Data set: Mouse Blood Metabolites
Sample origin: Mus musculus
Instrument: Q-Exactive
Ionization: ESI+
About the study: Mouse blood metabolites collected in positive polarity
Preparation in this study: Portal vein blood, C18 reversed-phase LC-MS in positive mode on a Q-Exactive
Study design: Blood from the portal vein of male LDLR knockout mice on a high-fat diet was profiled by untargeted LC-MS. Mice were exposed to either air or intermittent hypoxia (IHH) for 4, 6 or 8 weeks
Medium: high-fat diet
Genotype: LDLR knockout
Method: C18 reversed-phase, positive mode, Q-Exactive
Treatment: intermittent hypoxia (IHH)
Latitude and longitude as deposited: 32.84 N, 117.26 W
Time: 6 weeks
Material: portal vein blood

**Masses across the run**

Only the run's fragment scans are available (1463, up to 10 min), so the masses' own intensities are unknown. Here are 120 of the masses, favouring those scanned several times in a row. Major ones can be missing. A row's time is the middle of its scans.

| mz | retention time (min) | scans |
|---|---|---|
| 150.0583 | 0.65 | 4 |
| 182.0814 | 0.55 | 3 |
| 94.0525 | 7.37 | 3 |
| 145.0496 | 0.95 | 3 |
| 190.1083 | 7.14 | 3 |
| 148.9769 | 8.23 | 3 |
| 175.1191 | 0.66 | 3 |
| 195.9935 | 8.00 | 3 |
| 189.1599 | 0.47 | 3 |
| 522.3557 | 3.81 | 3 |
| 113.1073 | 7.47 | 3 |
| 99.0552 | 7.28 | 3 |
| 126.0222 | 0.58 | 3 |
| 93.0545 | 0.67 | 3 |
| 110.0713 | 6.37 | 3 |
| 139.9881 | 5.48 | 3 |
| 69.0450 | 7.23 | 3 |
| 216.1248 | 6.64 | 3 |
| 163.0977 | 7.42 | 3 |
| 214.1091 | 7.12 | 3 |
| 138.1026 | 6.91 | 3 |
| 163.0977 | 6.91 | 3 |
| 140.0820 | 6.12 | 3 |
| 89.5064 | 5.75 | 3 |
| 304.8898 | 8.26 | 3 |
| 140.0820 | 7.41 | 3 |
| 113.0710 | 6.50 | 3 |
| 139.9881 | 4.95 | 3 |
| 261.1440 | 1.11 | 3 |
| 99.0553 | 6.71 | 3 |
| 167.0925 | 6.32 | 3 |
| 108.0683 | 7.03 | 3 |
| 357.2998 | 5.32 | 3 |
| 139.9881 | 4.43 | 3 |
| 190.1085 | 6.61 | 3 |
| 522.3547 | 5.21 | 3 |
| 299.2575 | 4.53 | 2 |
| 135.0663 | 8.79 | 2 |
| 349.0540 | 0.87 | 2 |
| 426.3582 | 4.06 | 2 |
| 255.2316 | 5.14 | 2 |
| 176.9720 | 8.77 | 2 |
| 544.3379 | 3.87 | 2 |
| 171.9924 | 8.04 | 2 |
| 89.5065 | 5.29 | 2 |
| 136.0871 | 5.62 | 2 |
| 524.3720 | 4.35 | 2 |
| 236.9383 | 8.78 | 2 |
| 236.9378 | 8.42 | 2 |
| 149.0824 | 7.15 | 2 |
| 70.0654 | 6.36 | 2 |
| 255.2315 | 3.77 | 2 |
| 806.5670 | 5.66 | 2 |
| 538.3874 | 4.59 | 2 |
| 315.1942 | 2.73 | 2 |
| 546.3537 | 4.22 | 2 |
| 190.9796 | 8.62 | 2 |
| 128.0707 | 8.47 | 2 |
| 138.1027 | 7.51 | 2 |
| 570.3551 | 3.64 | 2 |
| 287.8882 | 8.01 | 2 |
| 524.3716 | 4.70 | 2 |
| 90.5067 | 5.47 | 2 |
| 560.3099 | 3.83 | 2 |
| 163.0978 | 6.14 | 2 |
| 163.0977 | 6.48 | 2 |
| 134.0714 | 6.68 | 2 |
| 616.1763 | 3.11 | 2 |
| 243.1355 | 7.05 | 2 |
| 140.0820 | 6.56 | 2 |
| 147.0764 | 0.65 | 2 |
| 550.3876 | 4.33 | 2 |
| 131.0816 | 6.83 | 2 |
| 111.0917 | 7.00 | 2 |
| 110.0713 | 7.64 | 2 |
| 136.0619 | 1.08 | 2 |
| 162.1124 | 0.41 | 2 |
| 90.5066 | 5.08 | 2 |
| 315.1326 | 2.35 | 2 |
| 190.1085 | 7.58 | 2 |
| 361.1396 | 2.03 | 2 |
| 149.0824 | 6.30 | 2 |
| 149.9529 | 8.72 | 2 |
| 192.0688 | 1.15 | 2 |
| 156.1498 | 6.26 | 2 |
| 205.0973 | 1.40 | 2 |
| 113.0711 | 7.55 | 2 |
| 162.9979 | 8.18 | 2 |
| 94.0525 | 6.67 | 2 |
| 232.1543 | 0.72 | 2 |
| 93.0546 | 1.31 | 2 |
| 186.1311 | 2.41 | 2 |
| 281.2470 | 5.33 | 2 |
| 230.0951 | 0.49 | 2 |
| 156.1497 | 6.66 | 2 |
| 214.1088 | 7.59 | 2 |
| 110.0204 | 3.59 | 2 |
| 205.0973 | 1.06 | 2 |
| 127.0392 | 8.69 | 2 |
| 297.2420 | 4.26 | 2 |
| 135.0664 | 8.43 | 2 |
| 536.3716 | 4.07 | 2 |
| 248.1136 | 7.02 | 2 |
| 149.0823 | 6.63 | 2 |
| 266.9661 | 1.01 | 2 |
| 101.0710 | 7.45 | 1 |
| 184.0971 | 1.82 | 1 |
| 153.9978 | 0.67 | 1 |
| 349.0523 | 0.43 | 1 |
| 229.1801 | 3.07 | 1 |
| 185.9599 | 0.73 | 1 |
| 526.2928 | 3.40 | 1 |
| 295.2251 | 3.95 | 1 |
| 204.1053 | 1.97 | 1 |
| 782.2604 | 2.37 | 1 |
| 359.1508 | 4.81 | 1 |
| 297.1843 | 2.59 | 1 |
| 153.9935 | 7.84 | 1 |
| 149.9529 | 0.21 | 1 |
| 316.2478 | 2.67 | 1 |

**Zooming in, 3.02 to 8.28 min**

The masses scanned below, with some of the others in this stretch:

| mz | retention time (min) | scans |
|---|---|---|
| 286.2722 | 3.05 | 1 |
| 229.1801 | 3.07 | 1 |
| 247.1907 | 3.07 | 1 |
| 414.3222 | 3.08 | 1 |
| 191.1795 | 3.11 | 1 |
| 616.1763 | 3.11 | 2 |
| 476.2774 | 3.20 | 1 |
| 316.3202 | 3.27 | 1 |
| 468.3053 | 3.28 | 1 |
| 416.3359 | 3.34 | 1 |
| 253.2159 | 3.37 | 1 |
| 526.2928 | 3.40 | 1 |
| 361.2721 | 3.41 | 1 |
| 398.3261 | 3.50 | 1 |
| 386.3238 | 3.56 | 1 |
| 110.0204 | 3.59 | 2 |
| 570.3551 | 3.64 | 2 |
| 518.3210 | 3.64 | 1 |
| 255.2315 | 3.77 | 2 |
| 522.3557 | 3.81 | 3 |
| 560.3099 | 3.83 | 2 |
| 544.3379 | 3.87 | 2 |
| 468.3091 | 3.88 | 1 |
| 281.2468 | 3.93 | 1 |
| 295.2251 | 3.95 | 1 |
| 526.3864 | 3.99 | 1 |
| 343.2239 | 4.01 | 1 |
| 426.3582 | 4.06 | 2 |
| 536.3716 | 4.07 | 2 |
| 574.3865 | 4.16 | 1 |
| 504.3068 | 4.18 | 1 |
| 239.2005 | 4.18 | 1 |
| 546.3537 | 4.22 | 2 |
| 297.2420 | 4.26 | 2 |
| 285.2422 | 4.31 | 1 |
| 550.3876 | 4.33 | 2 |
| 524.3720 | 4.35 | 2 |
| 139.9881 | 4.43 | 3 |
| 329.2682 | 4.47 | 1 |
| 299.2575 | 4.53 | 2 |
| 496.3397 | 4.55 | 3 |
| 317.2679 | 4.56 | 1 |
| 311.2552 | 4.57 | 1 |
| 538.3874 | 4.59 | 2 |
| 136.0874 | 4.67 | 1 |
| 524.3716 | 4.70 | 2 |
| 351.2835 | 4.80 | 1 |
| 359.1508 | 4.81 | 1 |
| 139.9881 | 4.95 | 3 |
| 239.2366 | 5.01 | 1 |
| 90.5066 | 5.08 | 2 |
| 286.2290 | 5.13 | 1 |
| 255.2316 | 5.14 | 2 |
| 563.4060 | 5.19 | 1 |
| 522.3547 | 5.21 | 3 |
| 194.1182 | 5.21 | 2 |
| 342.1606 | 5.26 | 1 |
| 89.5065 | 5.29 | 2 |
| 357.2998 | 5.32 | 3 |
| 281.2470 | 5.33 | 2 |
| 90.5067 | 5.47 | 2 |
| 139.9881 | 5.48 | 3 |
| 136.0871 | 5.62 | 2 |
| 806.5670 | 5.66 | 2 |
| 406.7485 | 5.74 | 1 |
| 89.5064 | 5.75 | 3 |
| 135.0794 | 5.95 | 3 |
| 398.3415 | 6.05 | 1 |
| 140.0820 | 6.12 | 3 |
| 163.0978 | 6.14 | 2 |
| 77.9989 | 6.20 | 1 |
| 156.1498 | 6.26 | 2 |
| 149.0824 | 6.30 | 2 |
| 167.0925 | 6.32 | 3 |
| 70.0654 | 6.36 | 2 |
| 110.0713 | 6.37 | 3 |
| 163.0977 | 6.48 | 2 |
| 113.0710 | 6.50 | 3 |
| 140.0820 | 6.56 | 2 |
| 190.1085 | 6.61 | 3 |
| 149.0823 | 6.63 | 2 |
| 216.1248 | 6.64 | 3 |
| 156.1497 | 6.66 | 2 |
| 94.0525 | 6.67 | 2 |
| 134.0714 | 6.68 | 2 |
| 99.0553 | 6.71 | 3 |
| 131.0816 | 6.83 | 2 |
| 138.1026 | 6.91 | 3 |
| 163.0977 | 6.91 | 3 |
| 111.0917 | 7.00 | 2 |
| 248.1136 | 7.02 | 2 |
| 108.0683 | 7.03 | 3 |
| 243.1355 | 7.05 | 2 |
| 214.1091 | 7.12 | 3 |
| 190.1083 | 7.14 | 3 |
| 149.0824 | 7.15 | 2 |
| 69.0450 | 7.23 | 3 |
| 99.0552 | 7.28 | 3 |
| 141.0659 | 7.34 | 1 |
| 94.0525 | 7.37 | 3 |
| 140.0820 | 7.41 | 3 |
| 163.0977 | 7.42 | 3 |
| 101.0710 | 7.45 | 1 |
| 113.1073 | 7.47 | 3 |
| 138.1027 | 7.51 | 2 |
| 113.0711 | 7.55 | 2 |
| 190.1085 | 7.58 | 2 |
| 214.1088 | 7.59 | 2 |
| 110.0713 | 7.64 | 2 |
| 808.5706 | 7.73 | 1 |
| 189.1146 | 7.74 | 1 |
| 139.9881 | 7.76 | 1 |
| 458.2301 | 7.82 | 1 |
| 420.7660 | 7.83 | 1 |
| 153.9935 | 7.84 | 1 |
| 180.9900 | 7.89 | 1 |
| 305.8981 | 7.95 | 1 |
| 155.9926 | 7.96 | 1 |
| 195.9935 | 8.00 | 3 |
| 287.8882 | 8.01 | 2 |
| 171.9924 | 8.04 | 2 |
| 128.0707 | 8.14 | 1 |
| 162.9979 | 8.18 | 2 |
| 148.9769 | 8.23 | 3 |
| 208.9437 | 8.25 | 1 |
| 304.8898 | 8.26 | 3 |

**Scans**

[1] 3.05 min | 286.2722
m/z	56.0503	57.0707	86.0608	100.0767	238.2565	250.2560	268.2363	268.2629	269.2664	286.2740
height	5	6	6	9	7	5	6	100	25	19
The ion is C17H36NO2+. Confidence 1.00.
Peak assignments:
  56.0503 = C3H6N+
  57.0707 = C4H9+
  86.0608 = C4H8NO+
  100.0767 = C5H10NO+
  268.2629 = C17H34NO+
  286.2740 = precursor

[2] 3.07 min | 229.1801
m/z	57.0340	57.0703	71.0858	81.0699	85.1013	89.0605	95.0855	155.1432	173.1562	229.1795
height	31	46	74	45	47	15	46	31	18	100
The ion is C13H25O3+. Confidence 1.00. Likely class: Glycerolipids.
Peak assignments:
  57.0340 = C3H5O+
  57.0703 = C4H9+
  71.0858 = C5H11+
  81.0699 = C6H9+
  85.1013 = C6H13+
  95.0855 = C7H11+
  155.1432 = C10H19O+
  229.1795 = precursor

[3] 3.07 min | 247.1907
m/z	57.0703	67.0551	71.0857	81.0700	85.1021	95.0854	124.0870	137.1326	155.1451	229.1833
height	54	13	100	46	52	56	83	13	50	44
Probably MG 10:0, C13H26O4, as [M+H]+. Confidence 0.84.
Peak assignments:
  57.0703 = C4H9+
  67.0551 = C5H7+
  71.0857 = C5H11+
  81.0700 = C6H9+
  85.1021 = C6H13+
  95.0854 = C7H11+
  137.1326 = C10H17+

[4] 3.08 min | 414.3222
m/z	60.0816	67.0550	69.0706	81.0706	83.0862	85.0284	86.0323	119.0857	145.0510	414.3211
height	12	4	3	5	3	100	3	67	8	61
Lipid: CAR 16:1;O (C23H43NO5, [M+H]+). The places of the oxygens and of any double bond are not determined.
Peak assignments:
  60.0816 = C3H10N+
  81.0706 = C6H9+
  85.0284 = C4H5O2+
  119.0857 = C9H11+
  414.3211 = precursor

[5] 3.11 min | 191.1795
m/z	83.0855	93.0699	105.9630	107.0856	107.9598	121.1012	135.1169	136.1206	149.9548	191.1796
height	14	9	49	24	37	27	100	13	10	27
The ion is C14H23+. Confidence 1.00.
Peak assignments:
  83.0855 = C6H11+
  93.0699 = C7H9+
  107.0856 = C8H11+
  121.1012 = C9H13+
  135.1169 = C10H15+
  191.1796 = precursor

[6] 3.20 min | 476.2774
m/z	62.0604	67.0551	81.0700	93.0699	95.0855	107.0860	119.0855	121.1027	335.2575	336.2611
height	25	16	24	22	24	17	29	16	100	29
Lipid: LPE 18:3 (C23H42NO7P, [M+H]+).
Peak assignments:
  62.0604 = C2H8NO+
  67.0551 = C5H7+
  81.0700 = C6H9+
  93.0699 = C7H9+
  95.0855 = C7H11+
  107.0860 = C8H11+
  119.0855 = C9H11+
  335.2575 = C21H35O3+

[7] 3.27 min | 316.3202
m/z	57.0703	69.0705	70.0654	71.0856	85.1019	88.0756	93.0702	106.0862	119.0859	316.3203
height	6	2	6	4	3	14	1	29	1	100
The ion is C19H42NO2+. Confidence 1.00.
Peak assignments:
  57.0703 = C4H9+
  69.0705 = C5H9+
  71.0856 = C5H11+
  85.1019 = C6H13+
  316.3203 = precursor

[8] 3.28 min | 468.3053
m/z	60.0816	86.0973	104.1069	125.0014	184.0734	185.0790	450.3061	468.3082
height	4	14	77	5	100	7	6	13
C22H47NO7P, seen as [M]+: LPC 14:0.
Peak assignments:
  60.0816 = C3H10N+
  86.0973 = C5H12N+
  104.1069 = C5H14NO+
  184.0734 = C5H15NO4P+
  468.3082 = precursor

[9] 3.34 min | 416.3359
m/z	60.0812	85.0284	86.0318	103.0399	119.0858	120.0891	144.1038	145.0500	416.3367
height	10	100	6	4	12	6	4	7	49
CAR 16:0;O, C23H45NO5, [M+H]+; acylcarnitine by its class-specific fragments.
Peak assignments:
  60.0812 = C3H10N+
  85.0284 = C4H5O2+
  103.0399 = C4H7O3+
  119.0858 = C9H11+
  145.0500 = C6H9O4+
  416.3367 = precursor

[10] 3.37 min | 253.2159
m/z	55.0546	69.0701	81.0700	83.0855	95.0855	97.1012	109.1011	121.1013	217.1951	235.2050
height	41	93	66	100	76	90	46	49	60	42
The ion is C16H29O2+. Confidence 1.00. Likely class: Fatty Acyls.
Peak assignments:
  55.0546 = C4H7+
  69.0701 = C5H9+
  81.0700 = C6H9+
  83.0855 = C6H11+
  95.0855 = C7H11+
  97.1012 = C7H13+
  109.1011 = C8H13+
  121.1013 = C9H13+
  217.1951 = C16H25+
  235.2050 = C16H27O+

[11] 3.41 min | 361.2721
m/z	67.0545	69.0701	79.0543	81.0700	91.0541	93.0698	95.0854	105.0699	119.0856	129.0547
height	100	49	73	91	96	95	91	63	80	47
The ion is C23H37O3+. Confidence 1.00.
Peak assignments:
  67.0545 = C5H7+
  69.0701 = C5H9+
  79.0543 = C6H7+
  81.0700 = C6H9+
  91.0541 = C7H7+
  93.0698 = C7H9+
  95.0854 = C7H11+
  105.0699 = C8H9+
  119.0856 = C9H11+
  129.0547 = C6H9O3+

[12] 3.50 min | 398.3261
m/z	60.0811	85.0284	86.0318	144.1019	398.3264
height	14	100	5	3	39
The ion is C23H44NO4+. Confidence 1.00. Likely class: Fatty Acyls.
Peak assignments:
  60.0811 = C3H10N+
  85.0284 = C4H5O2+
  398.3264 = precursor

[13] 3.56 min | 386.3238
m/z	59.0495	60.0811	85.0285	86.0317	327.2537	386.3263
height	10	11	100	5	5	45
The ion is C22H44NO4+. Confidence 1.00. Likely class: Fatty Acyls.
Peak assignments:
  59.0495 = C3H7O+
  60.0811 = C3H10N+
  85.0285 = C4H5O2+
  327.2537 = C19H35O4+
  386.3263 = precursor

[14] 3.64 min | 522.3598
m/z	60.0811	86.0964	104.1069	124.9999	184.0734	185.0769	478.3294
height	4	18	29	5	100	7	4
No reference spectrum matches. No confident formula. Fragments with one fitting formula: 104.1069 C5H14NO+, 86.0964 C5H12N+. Commonly read as 104.1069 (choline), though other structures fit.

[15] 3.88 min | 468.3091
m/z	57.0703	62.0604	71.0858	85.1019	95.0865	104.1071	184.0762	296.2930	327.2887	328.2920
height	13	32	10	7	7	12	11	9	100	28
The ion is C22H47NO7P+. Confidence 1.00. Likely class: Glycerophospholipids.
Peak assignments:
  57.0703 = C4H9+
  62.0604 = C2H8NO+
  71.0858 = C5H11+
  85.1019 = C6H13+
  95.0865 = C7H11+
  104.1071 = C5H14NO+
  184.0762 = C12H10NO+
  296.2930 = C19H38NO+
  327.2887 = C20H39O3+

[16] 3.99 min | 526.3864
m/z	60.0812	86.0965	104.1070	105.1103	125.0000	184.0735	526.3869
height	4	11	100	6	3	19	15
The ion is C26H57NO7P+. Confidence 1.00. Likely class: Glycerophospholipids.
Peak assignments:
  86.0965 = C5H12N+
  104.1070 = C5H14NO+
  184.0735 = C5H15NO4P+
  526.3869 = precursor

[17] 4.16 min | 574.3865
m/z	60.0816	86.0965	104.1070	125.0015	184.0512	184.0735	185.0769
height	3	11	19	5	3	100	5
Lipid: LPC 22:3 (C30H56NO7P, [M+H]+).
Peak assignments:
  86.0965 = C5H12N+
  104.1070 = C5H14NO+
  184.0735 = C5H15NO4P+

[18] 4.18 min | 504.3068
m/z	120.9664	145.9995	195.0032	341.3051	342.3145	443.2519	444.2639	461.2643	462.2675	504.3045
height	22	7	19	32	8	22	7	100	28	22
Level 3: C23H48NO7P | [M+Na]+ | LPE 18:0 or isomer.
Peak assignments:
  145.9995 = C4H5NO3P+
  195.0032 = C3H9NaO6P+
  341.3051 = C21H41O3+
  443.2519 = C21H41NaO6P+
  461.2643 = C21H43NaO7P+
  504.3045 = precursor

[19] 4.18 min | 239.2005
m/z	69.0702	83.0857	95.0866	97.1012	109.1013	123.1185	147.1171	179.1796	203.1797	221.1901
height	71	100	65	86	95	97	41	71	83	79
The ion is C15H27O2+. Confidence 1.00.
Peak assignments:
  69.0702 = C5H9+
  83.0857 = C6H11+
  95.0866 = C7H11+
  97.1012 = C7H13+
  109.1013 = C8H13+
  179.1796 = C13H23+
  203.1797 = C15H23+
  221.1901 = C15H25O+

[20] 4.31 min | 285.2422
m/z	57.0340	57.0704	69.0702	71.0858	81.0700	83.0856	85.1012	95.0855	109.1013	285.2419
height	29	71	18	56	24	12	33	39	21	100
[M+H-H2O]+ of MG 14:0, C17H34O4; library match, given at the level the spectrum supports. Class: monoacylglycerol.
Peak assignments:
  57.0340 = C3H5O+
  57.0704 = C4H9+
  69.0702 = C5H9+
  71.0858 = C5H11+
  81.0700 = C6H9+
  83.0856 = C6H11+
  85.1012 = C6H13+
  95.0855 = C7H11+
  109.1013 = C8H13+
  285.2419 = precursor

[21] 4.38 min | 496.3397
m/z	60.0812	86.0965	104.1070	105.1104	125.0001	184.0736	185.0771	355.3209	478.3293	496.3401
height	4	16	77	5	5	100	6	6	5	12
The ion is C24H51NO7P+. Confidence 1.00. Likely class: Glycerophospholipids.
Peak assignments:
  60.0812 = C3H10N+
  86.0965 = C5H12N+
  104.1070 = C5H14NO+
  125.0001 = C2H6O4P+
  184.0736 = C5H15NO4P+
  355.3209 = C22H43O3+
  478.3293 = C24H49NO6P+
  496.3401 = precursor

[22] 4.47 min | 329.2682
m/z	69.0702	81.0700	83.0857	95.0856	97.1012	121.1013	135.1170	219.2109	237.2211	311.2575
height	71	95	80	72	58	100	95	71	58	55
C19H37O4+; most likely C19H36O4 as [M+H]+. No structure assigned. Confidence 0.97. Likely class: Glycerolipids.
Peak assignments:
  69.0702 = C5H9+
  81.0700 = C6H9+
  83.0857 = C6H11+
  95.0856 = C7H11+
  97.1012 = C7H13+
  121.1013 = C9H13+
  135.1170 = C10H15+
  219.2109 = C16H27+
  237.2211 = C16H29O+
  311.2575 = C19H35O3+

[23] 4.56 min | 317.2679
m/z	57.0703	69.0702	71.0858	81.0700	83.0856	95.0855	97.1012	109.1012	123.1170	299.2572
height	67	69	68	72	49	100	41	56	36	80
Lipid MG 15:0 (C18H36O4, [M+H]+); chains and positions are not fixed. Confidence 0.93.
Peak assignments:
  57.0703 = C4H9+
  69.0702 = C5H9+
  71.0858 = C5H11+
  81.0700 = C6H9+
  83.0856 = C6H11+
  95.0855 = C7H11+
  97.1012 = C7H13+
  109.1012 = C8H13+
  123.1170 = C9H15+
  299.2572 = C18H35O3+

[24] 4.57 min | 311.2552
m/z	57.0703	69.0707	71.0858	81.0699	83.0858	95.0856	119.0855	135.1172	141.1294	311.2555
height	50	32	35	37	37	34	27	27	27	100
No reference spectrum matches. No confident formula. Fragments with one fitting formula: 95.0856 C7H11+, 83.0858 C6H11+, 81.0699 C6H9+, 71.0858 C5H11+, 69.0707 C5H9+, 57.0703 C4H9+.

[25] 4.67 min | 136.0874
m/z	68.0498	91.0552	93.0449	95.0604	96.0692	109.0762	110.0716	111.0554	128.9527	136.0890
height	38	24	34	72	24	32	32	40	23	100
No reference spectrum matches. No confident formula. Mass differences fit HCN to 109.0762. Fragments with one fitting formula: 109.0762 C6H9N2+, 95.0604 C5H7N2+, 91.0552 C7H7+, 68.0498 C4H6N+. Commonly read as 91.0552 (benzyl or tropylium), though other structures fit.

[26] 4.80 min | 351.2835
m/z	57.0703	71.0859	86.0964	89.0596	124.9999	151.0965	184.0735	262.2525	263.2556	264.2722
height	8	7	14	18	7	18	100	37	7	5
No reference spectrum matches. No confident formula. Fragments with one fitting formula: 89.0596 C4H9O2+, 86.0964 C5H12N+, 71.0859 C5H11+, 57.0703 C4H9+. Commonly read as 89.0596 (polyethylene glycol unit), though other structures fit.

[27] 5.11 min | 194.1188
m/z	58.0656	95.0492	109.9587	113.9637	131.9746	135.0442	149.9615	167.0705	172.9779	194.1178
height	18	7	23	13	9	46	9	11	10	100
The ion is C11H16NO2+.

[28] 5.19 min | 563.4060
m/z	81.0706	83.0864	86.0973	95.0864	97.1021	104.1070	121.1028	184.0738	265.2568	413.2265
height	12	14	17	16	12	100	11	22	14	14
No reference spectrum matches. No confident formula. Fragments with one fitting formula: 104.1070 C5H14NO+, 97.1021 C7H13+, 95.0864 C7H11+, 86.0973 C5H12N+, 83.0864 C6H11+, 81.0706 C6H9+. Commonly read as 104.1070 (choline), though other structures fit.

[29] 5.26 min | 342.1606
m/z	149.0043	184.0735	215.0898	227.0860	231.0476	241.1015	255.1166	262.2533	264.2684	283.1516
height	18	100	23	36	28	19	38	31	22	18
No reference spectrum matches. No confident formula.

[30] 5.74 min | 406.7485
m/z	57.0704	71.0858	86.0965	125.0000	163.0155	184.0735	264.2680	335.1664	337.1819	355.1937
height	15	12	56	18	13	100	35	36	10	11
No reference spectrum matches. No confident formula. Fragments with one fitting formula: 86.0965 C5H12N+, 71.0858 C5H11+, 57.0704 C4H9+.

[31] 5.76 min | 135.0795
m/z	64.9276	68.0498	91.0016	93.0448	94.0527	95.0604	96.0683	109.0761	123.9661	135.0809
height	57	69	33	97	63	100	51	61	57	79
Tentative composition C9H11O+. May be an in-source fragment. Some main peaks are unassigned, so the spectrum may be mixed.

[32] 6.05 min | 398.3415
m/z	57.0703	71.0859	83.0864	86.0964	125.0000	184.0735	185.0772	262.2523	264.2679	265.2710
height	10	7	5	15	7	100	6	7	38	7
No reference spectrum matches. No confident formula. Fragments with one fitting formula: 86.0964 C5H12N+, 83.0864 C6H11+, 71.0859 C5H11+, 57.0703 C4H9+.

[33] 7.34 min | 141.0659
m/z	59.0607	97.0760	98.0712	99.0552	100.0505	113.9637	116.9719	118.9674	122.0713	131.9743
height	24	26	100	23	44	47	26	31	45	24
C6H9N2O2+; most likely C6H8N2O2 as [M+H]+. No structure assigned. Some main peaks are unassigned, so the spectrum may be mixed.

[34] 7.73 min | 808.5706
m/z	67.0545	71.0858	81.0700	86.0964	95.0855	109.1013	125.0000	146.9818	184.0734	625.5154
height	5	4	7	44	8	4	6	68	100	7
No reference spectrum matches. No confident formula. Fragments with one fitting formula: 95.0855 C7H11+, 86.0964 C5H12N+, 81.0700 C6H9+, 67.0545 C5H7+.

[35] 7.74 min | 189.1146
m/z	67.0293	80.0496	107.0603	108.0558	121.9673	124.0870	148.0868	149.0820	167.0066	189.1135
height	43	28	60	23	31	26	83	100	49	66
Tentative composition C10H13N4+. Confidence 0.69.
Peak assignments:
  67.0293 = C3H3N2+
  80.0496 = C5H6N+
  107.0603 = C6H7N2+
  108.0558 = C5H6N3+
  124.0870 = C6H10N3+
  148.0868 = C8H10N3+
  149.0820 = C7H9N4+
  189.1135 = precursor

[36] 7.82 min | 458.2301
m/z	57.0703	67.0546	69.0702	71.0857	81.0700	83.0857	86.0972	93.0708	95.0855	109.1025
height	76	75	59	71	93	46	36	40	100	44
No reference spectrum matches. Ranked ion formulas (unconfirmed): C22H37NO7P+ 0.24. Fragments with one fitting formula: 95.0855 C7H11+, 93.0708 C7H9+, 86.0972 C5H12N+, 83.0857 C6H11+, 81.0700 C6H9+, 71.0857 C5H11+, 69.0702 C5H9+, 67.0546 C5H7+, 57.0703 C4H9+.

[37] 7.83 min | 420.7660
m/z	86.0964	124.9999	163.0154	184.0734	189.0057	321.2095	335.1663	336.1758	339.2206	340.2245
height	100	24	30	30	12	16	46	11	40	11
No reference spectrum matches. No confident formula. Fragments with one fitting formula: 86.0964 C5H12N+.

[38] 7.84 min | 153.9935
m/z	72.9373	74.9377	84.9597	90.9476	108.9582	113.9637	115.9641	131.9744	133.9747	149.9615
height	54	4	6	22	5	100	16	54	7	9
Reads as inorganic or metal-containing ion. Confidence 0.80.

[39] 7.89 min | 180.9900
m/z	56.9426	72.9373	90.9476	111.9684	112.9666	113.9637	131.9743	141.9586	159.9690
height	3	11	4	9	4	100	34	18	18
Reads as inorganic or metal-containing ion. Confidence 0.80.

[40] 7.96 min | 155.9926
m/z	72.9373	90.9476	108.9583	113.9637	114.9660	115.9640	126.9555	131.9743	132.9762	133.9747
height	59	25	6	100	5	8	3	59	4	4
Reads as inorganic or metal-containing ion. Confidence 0.80.

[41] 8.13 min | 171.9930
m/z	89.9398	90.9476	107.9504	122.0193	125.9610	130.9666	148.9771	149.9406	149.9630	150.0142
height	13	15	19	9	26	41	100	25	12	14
Reads as inorganic or metal-containing ion. Confidence 0.80.

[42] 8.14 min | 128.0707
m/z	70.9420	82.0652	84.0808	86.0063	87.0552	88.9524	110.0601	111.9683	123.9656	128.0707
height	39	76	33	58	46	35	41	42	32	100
C6H10NO2+; most likely C6H9NO2 as [M+H]+. No structure assigned. Some main peaks are unassigned, so the spectrum may be mixed.

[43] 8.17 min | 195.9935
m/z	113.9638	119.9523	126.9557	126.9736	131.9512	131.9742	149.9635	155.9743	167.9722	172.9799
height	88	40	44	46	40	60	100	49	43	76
Reads as inorganic or metal-containing ion. Confidence 0.80.

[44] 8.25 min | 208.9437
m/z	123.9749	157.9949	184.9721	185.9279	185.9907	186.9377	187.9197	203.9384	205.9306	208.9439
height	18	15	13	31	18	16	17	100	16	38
Reads as inorganic or metal-containing ion. Confidence 0.80.

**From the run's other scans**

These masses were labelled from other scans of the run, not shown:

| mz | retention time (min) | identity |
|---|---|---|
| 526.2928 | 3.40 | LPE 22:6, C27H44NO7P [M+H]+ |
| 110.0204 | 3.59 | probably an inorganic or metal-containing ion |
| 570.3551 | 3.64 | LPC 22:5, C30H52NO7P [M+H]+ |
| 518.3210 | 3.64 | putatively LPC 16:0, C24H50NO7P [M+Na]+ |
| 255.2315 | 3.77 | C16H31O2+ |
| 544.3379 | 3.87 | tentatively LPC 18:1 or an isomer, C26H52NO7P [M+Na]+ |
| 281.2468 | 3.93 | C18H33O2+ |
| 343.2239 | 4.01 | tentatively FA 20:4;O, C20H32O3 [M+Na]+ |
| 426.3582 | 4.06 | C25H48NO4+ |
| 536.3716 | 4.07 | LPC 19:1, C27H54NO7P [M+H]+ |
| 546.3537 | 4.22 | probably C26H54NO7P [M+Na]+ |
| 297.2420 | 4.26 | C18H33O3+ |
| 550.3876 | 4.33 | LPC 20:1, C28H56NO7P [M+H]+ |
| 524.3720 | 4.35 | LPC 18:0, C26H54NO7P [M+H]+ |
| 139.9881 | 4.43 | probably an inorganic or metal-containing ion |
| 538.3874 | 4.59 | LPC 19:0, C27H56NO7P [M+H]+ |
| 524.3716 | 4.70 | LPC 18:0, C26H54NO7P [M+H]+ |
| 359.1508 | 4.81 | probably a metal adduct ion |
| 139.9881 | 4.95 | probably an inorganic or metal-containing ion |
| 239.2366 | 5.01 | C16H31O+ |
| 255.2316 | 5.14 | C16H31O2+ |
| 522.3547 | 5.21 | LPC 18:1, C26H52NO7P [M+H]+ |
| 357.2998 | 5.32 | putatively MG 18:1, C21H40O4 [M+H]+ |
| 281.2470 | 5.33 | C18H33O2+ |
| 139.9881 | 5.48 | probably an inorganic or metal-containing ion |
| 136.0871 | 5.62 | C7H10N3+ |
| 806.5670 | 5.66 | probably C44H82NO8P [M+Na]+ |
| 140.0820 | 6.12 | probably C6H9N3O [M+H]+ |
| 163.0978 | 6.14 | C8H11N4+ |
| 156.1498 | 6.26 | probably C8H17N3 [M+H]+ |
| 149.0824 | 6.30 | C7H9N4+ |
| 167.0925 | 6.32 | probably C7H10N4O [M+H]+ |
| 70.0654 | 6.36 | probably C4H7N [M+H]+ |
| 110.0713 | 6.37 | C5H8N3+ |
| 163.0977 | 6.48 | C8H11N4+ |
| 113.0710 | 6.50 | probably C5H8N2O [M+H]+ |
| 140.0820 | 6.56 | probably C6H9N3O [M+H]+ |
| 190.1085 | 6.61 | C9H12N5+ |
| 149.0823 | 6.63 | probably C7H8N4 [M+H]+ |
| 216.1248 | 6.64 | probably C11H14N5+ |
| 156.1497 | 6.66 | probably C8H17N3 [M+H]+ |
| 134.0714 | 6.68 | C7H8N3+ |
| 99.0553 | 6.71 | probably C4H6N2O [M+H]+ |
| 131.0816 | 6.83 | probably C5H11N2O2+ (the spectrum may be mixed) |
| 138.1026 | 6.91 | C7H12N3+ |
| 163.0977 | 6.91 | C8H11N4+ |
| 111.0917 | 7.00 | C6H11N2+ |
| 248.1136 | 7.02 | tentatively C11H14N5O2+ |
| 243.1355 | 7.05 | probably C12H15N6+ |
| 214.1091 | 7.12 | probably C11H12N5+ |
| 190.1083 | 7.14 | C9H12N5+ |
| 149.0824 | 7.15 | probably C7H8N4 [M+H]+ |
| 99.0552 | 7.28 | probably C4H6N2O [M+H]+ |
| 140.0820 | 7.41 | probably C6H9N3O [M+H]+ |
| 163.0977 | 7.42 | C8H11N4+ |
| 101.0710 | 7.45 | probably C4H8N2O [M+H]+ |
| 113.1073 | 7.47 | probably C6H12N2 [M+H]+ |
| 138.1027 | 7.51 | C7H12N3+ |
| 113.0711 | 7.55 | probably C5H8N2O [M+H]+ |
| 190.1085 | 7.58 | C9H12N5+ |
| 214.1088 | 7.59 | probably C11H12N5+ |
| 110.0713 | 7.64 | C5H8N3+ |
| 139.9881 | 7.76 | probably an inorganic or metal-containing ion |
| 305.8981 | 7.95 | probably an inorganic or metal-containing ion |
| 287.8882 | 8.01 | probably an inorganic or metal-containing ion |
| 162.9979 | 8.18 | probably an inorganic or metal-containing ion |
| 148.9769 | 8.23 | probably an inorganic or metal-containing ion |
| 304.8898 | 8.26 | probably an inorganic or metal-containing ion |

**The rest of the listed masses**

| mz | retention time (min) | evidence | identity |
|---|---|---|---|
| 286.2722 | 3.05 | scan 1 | C17H36NO2+ |
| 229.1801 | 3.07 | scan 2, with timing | probably [M+H-H2O]+ of the molecule that gives 247.1907 (likely MG 10:0) |
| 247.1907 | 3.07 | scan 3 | likely MG 10:0, C13H26O4 [M+H]+ |
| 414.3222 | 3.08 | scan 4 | CAR 16:1;O, C23H43NO5 [M+H]+ |
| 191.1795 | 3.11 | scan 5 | C14H23+ |
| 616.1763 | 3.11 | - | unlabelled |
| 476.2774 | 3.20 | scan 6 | LPE 18:3, C23H42NO7P [M+H]+ |
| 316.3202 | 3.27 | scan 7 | C19H42NO2+ |
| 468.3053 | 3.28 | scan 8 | putatively LPC 14:0, C22H47NO7P [M]+ |
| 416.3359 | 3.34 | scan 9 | CAR 16:0;O, C23H45NO5 [M+H]+ |
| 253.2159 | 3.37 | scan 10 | C16H29O2+ |
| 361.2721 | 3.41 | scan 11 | C23H37O3+ |
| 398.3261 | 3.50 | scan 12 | C23H44NO4+ |
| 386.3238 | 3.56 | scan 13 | C22H44NO4+ |
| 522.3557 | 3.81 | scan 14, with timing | probably [M+H]+ of the molecule that gives 544.3379 (tentatively LPC 18:1 or an isomer) |
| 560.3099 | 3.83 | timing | probably [M+K]+ of the molecule that gives 544.3379 (tentatively LPC 18:1 or an isomer) |
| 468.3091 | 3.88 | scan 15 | C22H47NO7P+ |
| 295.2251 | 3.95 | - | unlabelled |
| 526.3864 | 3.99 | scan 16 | C26H57NO7P+ |
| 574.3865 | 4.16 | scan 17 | LPC 22:3, C30H56NO7P [M+H]+ |
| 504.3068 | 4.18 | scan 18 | tentatively LPE 18:0 or an isomer, C23H48NO7P [M+Na]+ |
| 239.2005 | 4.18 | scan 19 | C15H27O2+ |
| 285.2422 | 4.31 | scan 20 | putatively MG 14:0, C17H34O4 [M+H-H2O]+ |
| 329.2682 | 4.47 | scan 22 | probably C19H36O4 [M+H]+ |
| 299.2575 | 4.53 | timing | probably [M+H-H2O]+ of the molecule that gives 317.2679 (MG 15:0) |
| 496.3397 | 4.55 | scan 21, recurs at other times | C24H51NO7P+ (perhaps background, or a peak's tail) |
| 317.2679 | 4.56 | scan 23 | MG 15:0, C18H36O4 [M+H]+ |
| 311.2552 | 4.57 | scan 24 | unlabelled |
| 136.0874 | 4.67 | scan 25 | unlabelled |
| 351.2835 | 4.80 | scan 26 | unlabelled |
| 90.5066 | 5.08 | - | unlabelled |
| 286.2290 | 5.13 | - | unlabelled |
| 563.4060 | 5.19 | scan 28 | unlabelled |
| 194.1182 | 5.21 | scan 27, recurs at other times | probably C11H16NO2+ (perhaps background, or a peak's tail) |
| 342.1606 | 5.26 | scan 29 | unlabelled |
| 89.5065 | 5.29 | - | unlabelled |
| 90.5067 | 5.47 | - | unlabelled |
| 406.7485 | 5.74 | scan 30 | unlabelled |
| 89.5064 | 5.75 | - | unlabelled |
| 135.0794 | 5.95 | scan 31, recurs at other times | tentatively C9H11O+ (the spectrum may be mixed) (perhaps background, or a peak's tail) |
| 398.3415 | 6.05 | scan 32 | unlabelled |
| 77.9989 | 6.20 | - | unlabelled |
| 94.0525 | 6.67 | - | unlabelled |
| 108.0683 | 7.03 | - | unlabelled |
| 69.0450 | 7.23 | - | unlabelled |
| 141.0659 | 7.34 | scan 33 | probably C6H8N2O2 [M+H]+ (the spectrum may be mixed) |
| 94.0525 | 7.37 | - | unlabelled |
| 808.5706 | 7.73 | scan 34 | unlabelled |
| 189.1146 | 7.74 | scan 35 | tentatively C10H13N4+ |
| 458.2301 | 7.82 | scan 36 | unlabelled |
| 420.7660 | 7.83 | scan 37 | unlabelled |
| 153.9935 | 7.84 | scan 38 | probably an inorganic or metal-containing ion |
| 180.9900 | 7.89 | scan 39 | probably an inorganic or metal-containing ion |
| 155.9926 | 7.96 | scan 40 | probably an inorganic or metal-containing ion |
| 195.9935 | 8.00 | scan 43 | probably an inorganic or metal-containing ion |
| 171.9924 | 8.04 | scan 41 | probably an inorganic or metal-containing ion |
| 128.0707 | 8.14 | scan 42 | probably C6H9NO2 [M+H]+ (the spectrum may be mixed) |
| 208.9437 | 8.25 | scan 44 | probably an inorganic or metal-containing ion |

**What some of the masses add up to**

- At 3.07 min, 2 masses probably come from one molecule, likely MG 10:0 (C13H26O4): 247.1907 [M+H]+ and 229.1801 [M+H-H2O]+.
- At 3.87 min, 3 masses probably come from one molecule, tentatively LPC 18:1 or an isomer (C26H52NO7P): 544.3379 [M+Na]+, 522.3557 [M+H]+ and 560.3099 [M+K]+.
- At 4.56 min, 2 masses probably come from one molecule, MG 15:0 (C18H36O4): 317.2679 [M+H]+ and 299.2575 [M+H-H2O]+.